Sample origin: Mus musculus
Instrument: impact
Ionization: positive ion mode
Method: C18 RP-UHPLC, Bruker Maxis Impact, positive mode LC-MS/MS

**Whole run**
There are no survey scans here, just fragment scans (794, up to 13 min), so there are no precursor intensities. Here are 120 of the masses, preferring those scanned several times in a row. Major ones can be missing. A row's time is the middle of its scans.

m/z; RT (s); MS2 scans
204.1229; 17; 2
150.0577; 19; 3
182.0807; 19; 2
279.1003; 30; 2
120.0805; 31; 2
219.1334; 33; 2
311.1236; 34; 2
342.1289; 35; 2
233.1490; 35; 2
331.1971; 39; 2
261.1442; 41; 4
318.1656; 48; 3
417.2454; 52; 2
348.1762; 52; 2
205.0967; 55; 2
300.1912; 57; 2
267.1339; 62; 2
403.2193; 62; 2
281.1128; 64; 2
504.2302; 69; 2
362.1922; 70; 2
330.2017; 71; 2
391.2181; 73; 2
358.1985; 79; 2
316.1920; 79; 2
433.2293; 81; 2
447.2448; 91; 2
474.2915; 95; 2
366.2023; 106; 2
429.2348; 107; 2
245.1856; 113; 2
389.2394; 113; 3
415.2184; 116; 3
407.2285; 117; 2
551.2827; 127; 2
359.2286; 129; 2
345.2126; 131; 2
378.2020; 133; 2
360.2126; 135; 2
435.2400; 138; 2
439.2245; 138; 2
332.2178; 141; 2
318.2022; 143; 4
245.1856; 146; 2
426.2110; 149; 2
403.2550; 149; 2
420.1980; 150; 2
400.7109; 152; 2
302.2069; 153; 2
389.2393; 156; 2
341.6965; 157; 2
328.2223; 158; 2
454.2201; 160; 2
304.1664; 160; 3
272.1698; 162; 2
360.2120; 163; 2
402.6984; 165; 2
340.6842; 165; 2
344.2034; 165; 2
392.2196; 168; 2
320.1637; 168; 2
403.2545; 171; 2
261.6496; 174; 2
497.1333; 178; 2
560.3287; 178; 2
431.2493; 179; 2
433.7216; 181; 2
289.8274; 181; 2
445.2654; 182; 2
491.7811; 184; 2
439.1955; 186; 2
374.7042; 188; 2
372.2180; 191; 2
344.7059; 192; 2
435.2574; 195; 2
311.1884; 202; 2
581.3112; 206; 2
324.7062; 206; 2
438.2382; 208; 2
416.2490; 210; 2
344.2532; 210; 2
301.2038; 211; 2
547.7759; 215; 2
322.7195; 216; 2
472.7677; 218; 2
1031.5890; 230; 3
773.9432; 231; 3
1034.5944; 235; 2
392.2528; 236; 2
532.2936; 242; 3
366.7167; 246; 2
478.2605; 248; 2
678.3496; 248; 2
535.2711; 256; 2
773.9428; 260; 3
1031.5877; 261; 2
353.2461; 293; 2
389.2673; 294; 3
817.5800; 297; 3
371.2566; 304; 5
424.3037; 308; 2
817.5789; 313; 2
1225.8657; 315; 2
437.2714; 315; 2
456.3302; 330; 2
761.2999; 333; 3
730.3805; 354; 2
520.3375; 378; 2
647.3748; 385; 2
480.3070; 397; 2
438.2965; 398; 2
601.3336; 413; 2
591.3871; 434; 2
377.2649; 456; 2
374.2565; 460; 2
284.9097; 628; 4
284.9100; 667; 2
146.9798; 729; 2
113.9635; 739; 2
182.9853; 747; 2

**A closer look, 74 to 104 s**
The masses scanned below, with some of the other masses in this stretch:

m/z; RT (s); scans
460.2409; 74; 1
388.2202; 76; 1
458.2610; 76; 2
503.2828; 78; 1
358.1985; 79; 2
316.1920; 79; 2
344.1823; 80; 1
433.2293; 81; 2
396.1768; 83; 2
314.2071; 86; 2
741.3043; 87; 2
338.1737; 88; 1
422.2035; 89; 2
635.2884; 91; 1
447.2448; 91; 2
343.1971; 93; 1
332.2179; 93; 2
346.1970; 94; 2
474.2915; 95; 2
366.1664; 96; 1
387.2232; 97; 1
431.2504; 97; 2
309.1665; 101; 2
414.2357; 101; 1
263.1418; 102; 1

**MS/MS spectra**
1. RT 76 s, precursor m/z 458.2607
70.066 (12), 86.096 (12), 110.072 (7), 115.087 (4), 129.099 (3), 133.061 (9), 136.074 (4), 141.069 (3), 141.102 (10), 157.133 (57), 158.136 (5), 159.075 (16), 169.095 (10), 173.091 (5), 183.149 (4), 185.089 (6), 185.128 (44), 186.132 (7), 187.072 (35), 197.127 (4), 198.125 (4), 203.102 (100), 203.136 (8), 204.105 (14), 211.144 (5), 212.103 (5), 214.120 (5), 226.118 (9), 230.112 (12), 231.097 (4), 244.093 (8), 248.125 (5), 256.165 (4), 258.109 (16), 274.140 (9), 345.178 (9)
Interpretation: Tentative composition C20H36N5O7+. A better scan would help confirm this.

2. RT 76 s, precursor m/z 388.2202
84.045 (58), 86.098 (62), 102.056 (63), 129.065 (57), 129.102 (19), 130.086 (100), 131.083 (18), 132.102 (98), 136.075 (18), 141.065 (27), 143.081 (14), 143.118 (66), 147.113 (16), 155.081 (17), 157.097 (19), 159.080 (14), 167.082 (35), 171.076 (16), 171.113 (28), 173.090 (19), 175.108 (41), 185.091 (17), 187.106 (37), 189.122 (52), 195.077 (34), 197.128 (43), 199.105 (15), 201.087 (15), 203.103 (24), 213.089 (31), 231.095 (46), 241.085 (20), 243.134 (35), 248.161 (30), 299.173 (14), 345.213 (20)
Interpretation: Mass differences fit HNCO to 345.213. By mass alone: 171.076 C7H11N2O3+, 143.118 C7H15N2O+, 143.081 C6H11N2O2+, 141.065 C6H9N2O2+, 136.075 C8H10NO+, 132.102 C6H14NO2+, 129.065 C5H9N2O2+. Possible markers: 136.075 (tyrosine immonium). Formula: undetermined. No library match.

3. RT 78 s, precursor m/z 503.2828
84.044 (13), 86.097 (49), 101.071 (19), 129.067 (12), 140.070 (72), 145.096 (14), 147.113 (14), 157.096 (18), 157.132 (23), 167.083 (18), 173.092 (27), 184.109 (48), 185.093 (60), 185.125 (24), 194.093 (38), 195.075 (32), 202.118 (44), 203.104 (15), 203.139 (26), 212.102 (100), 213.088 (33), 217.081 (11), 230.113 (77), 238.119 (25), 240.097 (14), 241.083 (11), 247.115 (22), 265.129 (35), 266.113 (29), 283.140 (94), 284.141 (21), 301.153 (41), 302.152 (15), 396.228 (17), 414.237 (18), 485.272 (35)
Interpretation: C21H39N6O8+; most likely C21H38N6O8 as [M+H]+. No structure assigned. (p = 0.85). Likely class: Carboxylic acids and derivatives.
Peak formulas, by exact mass: 84.044 C4H6NO+; 101.071 C4H9N2O+; 140.070 C7H10NO2+; 145.096 C6H13N2O2+; 157.096 C7H13N2O2+; 157.132 C8H17N2O+; 173.092 C7H13N2O3+; 185.093 C11H11N3+•; 194.093 C11H14O3+•; 195.075 C9H11N2O3+; 202.118 C8H16N3O3+; 203.104 C11H13N3O+•; 212.102 C9H14N3O3+; 217.081 C8H13N2O5+; 238.119 C13H18O4+•; 240.097 C10H14N3O4+; 265.129 C14H19NO4+•; 266.113 C12H16N3O4+; 283.140 C14H21NO5+•
Ranked candidates for C21H38N6O8 [M+H]+: 13% CC(C)CC(NC(=O)C(C)NC(=O)C(NC(=O)C(N)CCC(N)=O)C(C)O)C(=O)NC(C)C(=O)O (in silico); 87% something else

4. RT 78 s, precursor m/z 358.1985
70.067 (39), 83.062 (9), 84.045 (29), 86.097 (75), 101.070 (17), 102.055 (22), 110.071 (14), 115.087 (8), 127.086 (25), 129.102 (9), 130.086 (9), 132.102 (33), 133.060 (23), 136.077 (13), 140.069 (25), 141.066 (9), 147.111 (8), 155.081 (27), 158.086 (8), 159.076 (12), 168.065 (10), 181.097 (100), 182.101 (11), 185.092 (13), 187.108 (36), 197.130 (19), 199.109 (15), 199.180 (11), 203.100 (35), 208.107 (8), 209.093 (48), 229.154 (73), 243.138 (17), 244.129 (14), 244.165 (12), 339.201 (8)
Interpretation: By mass alone: 168.065 C8H10NO3+, 155.081 C7H11N2O2+, 130.086 C6H12NO2+, 127.086 C6H11N2O+, 110.071 C5H8N3+, 101.070 C4H9N2O+, 86.097 C5H12N+. Possible markers: 86.097 (leucine or isoleucine immonium). Formula: undetermined. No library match.

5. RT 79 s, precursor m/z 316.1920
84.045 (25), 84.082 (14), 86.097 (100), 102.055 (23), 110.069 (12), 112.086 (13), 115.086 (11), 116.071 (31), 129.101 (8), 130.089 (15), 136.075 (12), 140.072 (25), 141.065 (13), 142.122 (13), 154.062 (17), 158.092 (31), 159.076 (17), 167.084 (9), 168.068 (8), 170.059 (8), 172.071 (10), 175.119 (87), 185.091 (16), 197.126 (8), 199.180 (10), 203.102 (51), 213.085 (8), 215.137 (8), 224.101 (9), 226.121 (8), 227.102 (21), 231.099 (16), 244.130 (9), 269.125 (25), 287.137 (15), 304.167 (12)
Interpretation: By mass alone: 142.122 C8H16NO+, 136.075 C8H10NO+, 115.086 C5H11N2O+, 112.086 C5H10N3+, 102.055 C4H8NO2+. Formula: undetermined. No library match.

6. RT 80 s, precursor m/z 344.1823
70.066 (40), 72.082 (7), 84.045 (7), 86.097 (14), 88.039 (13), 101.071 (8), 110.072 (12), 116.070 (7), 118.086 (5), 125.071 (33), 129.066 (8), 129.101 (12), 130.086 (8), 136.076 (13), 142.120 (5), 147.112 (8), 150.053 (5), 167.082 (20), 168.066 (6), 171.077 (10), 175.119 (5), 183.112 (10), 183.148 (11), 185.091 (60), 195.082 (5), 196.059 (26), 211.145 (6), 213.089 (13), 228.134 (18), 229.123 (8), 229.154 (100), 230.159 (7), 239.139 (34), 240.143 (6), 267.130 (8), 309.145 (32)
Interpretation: Tentatively Asp-Pro-Ile, CCC(C)C(NC(=O)C1CCCN1C(=O)C(N)CC(=O)O)C(=O)O or a related isomer (C15H25N3O6, [M+H]+). (p = 0.51).
Peak formulas, by exact mass: 84.045 C4H6NO+; 86.097 C5H12N+; 88.039 C3H6NO2+; 101.071 C4H9N2O+; 116.070 C5H10NO2+; 118.086 C5H12NO2+; 129.066 C5H9N2O2+; 130.086 C6H12NO2+; 183.112 C9H15N2O2+; 183.148 C10H19N2O+; 185.091 C8H13N2O3+; 196.059 C9H10NO4+; 213.089 C14H13O2+; 228.134 C10H18N3O3+; 229.154 C11H21N2O3+
Ranked candidates for C15H25N3O6 [M+H]+: 16% Asp-Pro-Ile, CCC(C)C(NC(=O)C1CCCN1C(=O)C(N)CC(=O)O)C(=O)O; 12% Asp-Pro-Leu, CC(C)CC(NC(=O)C1CCCN1C(=O)C(N)CC(=O)O)C(=O)O; 72% something else

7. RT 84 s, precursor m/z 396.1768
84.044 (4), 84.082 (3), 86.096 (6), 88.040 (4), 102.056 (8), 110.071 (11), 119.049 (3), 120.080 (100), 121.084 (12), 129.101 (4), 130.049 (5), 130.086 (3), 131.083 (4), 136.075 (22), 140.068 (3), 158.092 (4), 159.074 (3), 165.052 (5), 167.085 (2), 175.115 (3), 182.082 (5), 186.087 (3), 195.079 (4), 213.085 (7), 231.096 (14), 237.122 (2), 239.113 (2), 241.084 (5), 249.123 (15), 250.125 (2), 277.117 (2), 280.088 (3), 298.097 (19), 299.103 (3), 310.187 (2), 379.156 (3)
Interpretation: Tentatively Phe-Glu-Thr, CC(O)C(NC(=O)C(CCC(=O)O)NC(=O)C(N)Cc1ccccc1)C(=O)O or a related isomer (C18H25N3O7, [M+H]+). (p = 0.51).
Peak formulas, by exact mass: 84.044 C4H6NO+; 86.096 C5H12N+; 110.071 C5H8N3+; 130.049 C5H8NO3+; 136.075 C8H10NO+; 158.092 C6H12N3O2+; 213.085 C9H13N2O4+; 231.096 C9H15N2O5+; 241.084 C15H13O3+; 249.123 C13H17N2O3+
Ranked candidates for C18H25N3O7 [M+H]+: 10% Phe-Glu-Thr, CC(O)C(NC(=O)C(CCC(=O)O)NC(=O)C(N)Cc1ccccc1)C(=O)O; 90% something else

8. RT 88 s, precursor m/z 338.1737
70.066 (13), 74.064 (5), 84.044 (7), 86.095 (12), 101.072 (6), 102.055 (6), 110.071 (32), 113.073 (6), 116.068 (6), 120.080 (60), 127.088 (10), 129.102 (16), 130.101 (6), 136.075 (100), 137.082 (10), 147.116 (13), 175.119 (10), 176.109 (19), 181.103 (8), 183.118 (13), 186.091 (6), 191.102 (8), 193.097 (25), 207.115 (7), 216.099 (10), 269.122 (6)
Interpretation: C21H24NO3+; most likely C21H23NO3 as [M+H]+. No structure assigned. (p = 0.76).
Peak formulas, by exact mass: 84.044 C4H6NO+; 86.095 C5H12N+; 102.055 C4H8NO2+; 136.075 C8H10NO+; 186.091 C12H12NO+

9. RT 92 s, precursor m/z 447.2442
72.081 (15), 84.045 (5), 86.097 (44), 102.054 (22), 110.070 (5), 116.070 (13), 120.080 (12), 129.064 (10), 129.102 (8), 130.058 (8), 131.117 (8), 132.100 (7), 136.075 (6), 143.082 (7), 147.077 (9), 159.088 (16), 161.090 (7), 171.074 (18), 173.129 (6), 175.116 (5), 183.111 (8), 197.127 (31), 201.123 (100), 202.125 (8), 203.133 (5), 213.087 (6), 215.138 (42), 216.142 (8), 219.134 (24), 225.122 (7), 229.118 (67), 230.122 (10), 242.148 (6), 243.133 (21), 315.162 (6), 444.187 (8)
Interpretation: By mass alone: 136.075 C8H10NO+, 116.070 C5H10NO2+, 102.054 C4H8NO2+. Formula: undetermined. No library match.

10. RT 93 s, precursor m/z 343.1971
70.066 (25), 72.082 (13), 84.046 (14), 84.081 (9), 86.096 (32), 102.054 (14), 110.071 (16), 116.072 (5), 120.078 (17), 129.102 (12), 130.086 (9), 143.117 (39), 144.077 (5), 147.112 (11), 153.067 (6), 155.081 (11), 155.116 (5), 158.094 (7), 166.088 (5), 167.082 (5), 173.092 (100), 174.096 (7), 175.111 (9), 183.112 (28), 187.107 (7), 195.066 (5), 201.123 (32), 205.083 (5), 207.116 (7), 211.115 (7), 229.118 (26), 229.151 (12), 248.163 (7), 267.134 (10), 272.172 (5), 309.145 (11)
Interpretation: C15H27N4O5+; most likely C15H26N4O5 as [M+H]+. No structure assigned. A better scan would help confirm this. (p = 0.86).
Peak formulas, by exact mass: 84.081 C5H10N+; 86.096 C5H12N+; 102.054 C4H8NO2+; 110.071 C5H8N3+; 130.086 C6H12NO2+; 143.117 C7H15N2O+; 155.081 C7H11N2O2+; 155.116 C8H15N2O+; 183.112 C9H15N2O2+; 187.107 C8H15N2O3+; 201.123 C9H17N2O3+; 267.134 C13H19N2O4+

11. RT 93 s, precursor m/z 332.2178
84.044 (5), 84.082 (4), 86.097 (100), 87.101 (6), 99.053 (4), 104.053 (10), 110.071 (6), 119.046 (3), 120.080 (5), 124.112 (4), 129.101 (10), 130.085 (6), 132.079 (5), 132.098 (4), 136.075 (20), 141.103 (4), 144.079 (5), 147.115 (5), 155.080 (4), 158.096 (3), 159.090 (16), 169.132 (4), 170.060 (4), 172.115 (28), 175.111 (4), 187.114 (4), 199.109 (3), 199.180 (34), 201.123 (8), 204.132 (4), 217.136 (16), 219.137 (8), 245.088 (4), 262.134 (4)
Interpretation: By mass alone: 136.075 C8H10NO+, 84.044 C4H6NO+. Possible markers: 136.075 (tyrosine immonium). Formula: undetermined. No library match.

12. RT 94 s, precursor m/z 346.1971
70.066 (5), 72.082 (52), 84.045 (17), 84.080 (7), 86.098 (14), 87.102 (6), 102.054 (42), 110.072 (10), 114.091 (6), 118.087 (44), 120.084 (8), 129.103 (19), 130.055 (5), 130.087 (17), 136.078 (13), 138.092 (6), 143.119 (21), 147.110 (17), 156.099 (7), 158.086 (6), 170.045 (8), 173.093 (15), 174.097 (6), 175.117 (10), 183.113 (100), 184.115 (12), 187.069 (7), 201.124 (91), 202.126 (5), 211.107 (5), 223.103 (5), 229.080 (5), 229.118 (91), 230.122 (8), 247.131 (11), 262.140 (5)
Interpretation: The ion is C15H28N3O6+. A better scan would help confirm this.

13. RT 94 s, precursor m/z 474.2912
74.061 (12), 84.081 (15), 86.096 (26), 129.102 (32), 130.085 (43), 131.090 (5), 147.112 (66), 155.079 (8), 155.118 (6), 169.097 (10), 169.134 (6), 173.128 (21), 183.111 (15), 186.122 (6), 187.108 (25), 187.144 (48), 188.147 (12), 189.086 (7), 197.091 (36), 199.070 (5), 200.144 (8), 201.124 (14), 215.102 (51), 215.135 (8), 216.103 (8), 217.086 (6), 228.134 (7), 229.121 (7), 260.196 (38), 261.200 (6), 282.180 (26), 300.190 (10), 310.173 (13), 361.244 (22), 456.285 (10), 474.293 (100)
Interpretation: By mass alone: 173.128 C8H17N2O2+, 169.097 C8H13N2O2+, 155.118 C8H15N2O+, 130.085 C6H12NO2+, 86.096 C5H12N+, 84.081 C5H10N+. Possible markers: 86.096 (leucine or isoleucine immonium), 84.081 (lysine or pipecolate immonium). Formula: undetermined. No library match.

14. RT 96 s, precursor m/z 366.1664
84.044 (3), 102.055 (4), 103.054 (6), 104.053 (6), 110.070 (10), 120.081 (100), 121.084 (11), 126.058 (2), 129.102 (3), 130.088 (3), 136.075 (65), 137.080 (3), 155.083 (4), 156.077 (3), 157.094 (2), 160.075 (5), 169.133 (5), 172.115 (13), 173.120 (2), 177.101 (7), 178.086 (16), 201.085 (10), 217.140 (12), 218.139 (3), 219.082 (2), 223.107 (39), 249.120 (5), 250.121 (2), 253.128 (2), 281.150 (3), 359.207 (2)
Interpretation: By mass alone: 136.075 C8H10NO+, 110.070 C5H8N3+. Possible markers: 136.075 (tyrosine immonium). Formula: undetermined. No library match.

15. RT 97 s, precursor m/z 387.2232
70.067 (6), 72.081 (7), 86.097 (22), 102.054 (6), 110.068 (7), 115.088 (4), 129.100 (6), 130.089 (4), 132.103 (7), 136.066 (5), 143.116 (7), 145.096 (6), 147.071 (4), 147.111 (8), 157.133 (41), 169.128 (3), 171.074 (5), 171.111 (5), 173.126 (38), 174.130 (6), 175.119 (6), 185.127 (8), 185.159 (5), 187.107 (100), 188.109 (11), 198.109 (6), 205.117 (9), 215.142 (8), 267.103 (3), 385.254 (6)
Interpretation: Tentative composition C17H31N4O6+. Another ion of the same compound would help confirm this. (p = 0.82).
Peak formulas, by exact mass: 72.081 C4H10N+; 86.097 C5H12N+; 102.054 C4H8NO2+; 143.116 C7H15N2O+; 145.096 C6H13N2O2+; 157.133 C8H17N2O+; 171.111 C8H15N2O2+; 185.127 C9H17N2O2+; 187.107 C8H15N2O3+; 205.117 C8H17N2O4+; 215.142 C15H19O+

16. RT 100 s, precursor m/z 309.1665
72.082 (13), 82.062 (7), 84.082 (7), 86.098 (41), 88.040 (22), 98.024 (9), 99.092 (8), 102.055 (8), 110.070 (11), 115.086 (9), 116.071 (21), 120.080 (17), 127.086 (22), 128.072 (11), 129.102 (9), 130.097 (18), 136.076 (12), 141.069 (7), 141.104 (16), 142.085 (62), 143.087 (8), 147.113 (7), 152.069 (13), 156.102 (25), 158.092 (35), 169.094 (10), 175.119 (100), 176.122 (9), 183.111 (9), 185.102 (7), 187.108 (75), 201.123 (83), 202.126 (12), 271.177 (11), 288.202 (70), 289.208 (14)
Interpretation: By mass alone: 141.069 C11H9+, 127.086 C6H11N2O+, 115.086 C5H11N2O+, 110.070 C5H8N3+, 102.055 C4H8NO2+. Formula: undetermined. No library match.

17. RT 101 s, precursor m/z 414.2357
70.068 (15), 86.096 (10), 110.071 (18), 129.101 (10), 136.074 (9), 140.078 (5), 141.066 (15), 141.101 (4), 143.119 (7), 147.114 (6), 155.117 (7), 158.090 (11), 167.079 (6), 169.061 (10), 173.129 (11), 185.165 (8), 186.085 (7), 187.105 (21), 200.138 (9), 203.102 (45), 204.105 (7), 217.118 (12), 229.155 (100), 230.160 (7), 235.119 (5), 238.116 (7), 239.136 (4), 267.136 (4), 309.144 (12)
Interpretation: By mass alone: 155.117 C8H15N2O+, 86.096 C5H12N+. Formula: undetermined. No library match.

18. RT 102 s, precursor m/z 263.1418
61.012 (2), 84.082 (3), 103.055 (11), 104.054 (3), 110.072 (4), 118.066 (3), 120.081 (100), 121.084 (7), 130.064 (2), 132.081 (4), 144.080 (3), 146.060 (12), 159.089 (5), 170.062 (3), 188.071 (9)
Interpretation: Tentative composition C11H23N2O3S+. This spectrum alone may not be enough to confirm it. (p = 0.58).
Ranked candidates for C11H22N2O3S [M+H]+: 9% Leu-met, CSCCC(NC(=O)C(N)CC(C)C)C(=O)O; 3% H-Ile-Met-OH, CCC(C)C(N)C(=O)NC(CCSC)C(=O)O; 88% something else

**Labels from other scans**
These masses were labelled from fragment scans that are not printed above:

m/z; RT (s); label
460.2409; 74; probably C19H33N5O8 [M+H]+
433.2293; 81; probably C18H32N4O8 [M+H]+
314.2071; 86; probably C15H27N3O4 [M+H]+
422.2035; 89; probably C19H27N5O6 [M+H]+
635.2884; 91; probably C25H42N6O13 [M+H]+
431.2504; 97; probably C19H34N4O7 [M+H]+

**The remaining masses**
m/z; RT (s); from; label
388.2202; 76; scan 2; no label
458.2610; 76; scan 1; tentatively C20H36N5O7+
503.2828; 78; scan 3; probably C21H38N6O8 [M+H]+
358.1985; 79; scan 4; no label
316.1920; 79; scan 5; no label
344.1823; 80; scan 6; tentatively Asp-Pro-Ile or an isomer, C15H25N3O6 [M+H]+
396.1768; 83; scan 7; tentatively Phe-Glu-Thr or an isomer, C18H25N3O7 [M+H]+
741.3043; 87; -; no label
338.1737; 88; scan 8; probably C21H23NO3 [M+H]+
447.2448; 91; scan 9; no label
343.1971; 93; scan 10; probably C15H26N4O5 [M+H]+
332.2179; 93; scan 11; no label
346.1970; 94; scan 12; probably C15H28N3O6+
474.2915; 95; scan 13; no label
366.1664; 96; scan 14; no label
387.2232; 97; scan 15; tentatively C17H31N4O6+
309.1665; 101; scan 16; no label
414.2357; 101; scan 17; no label
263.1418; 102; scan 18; tentatively C11H23N2O3S+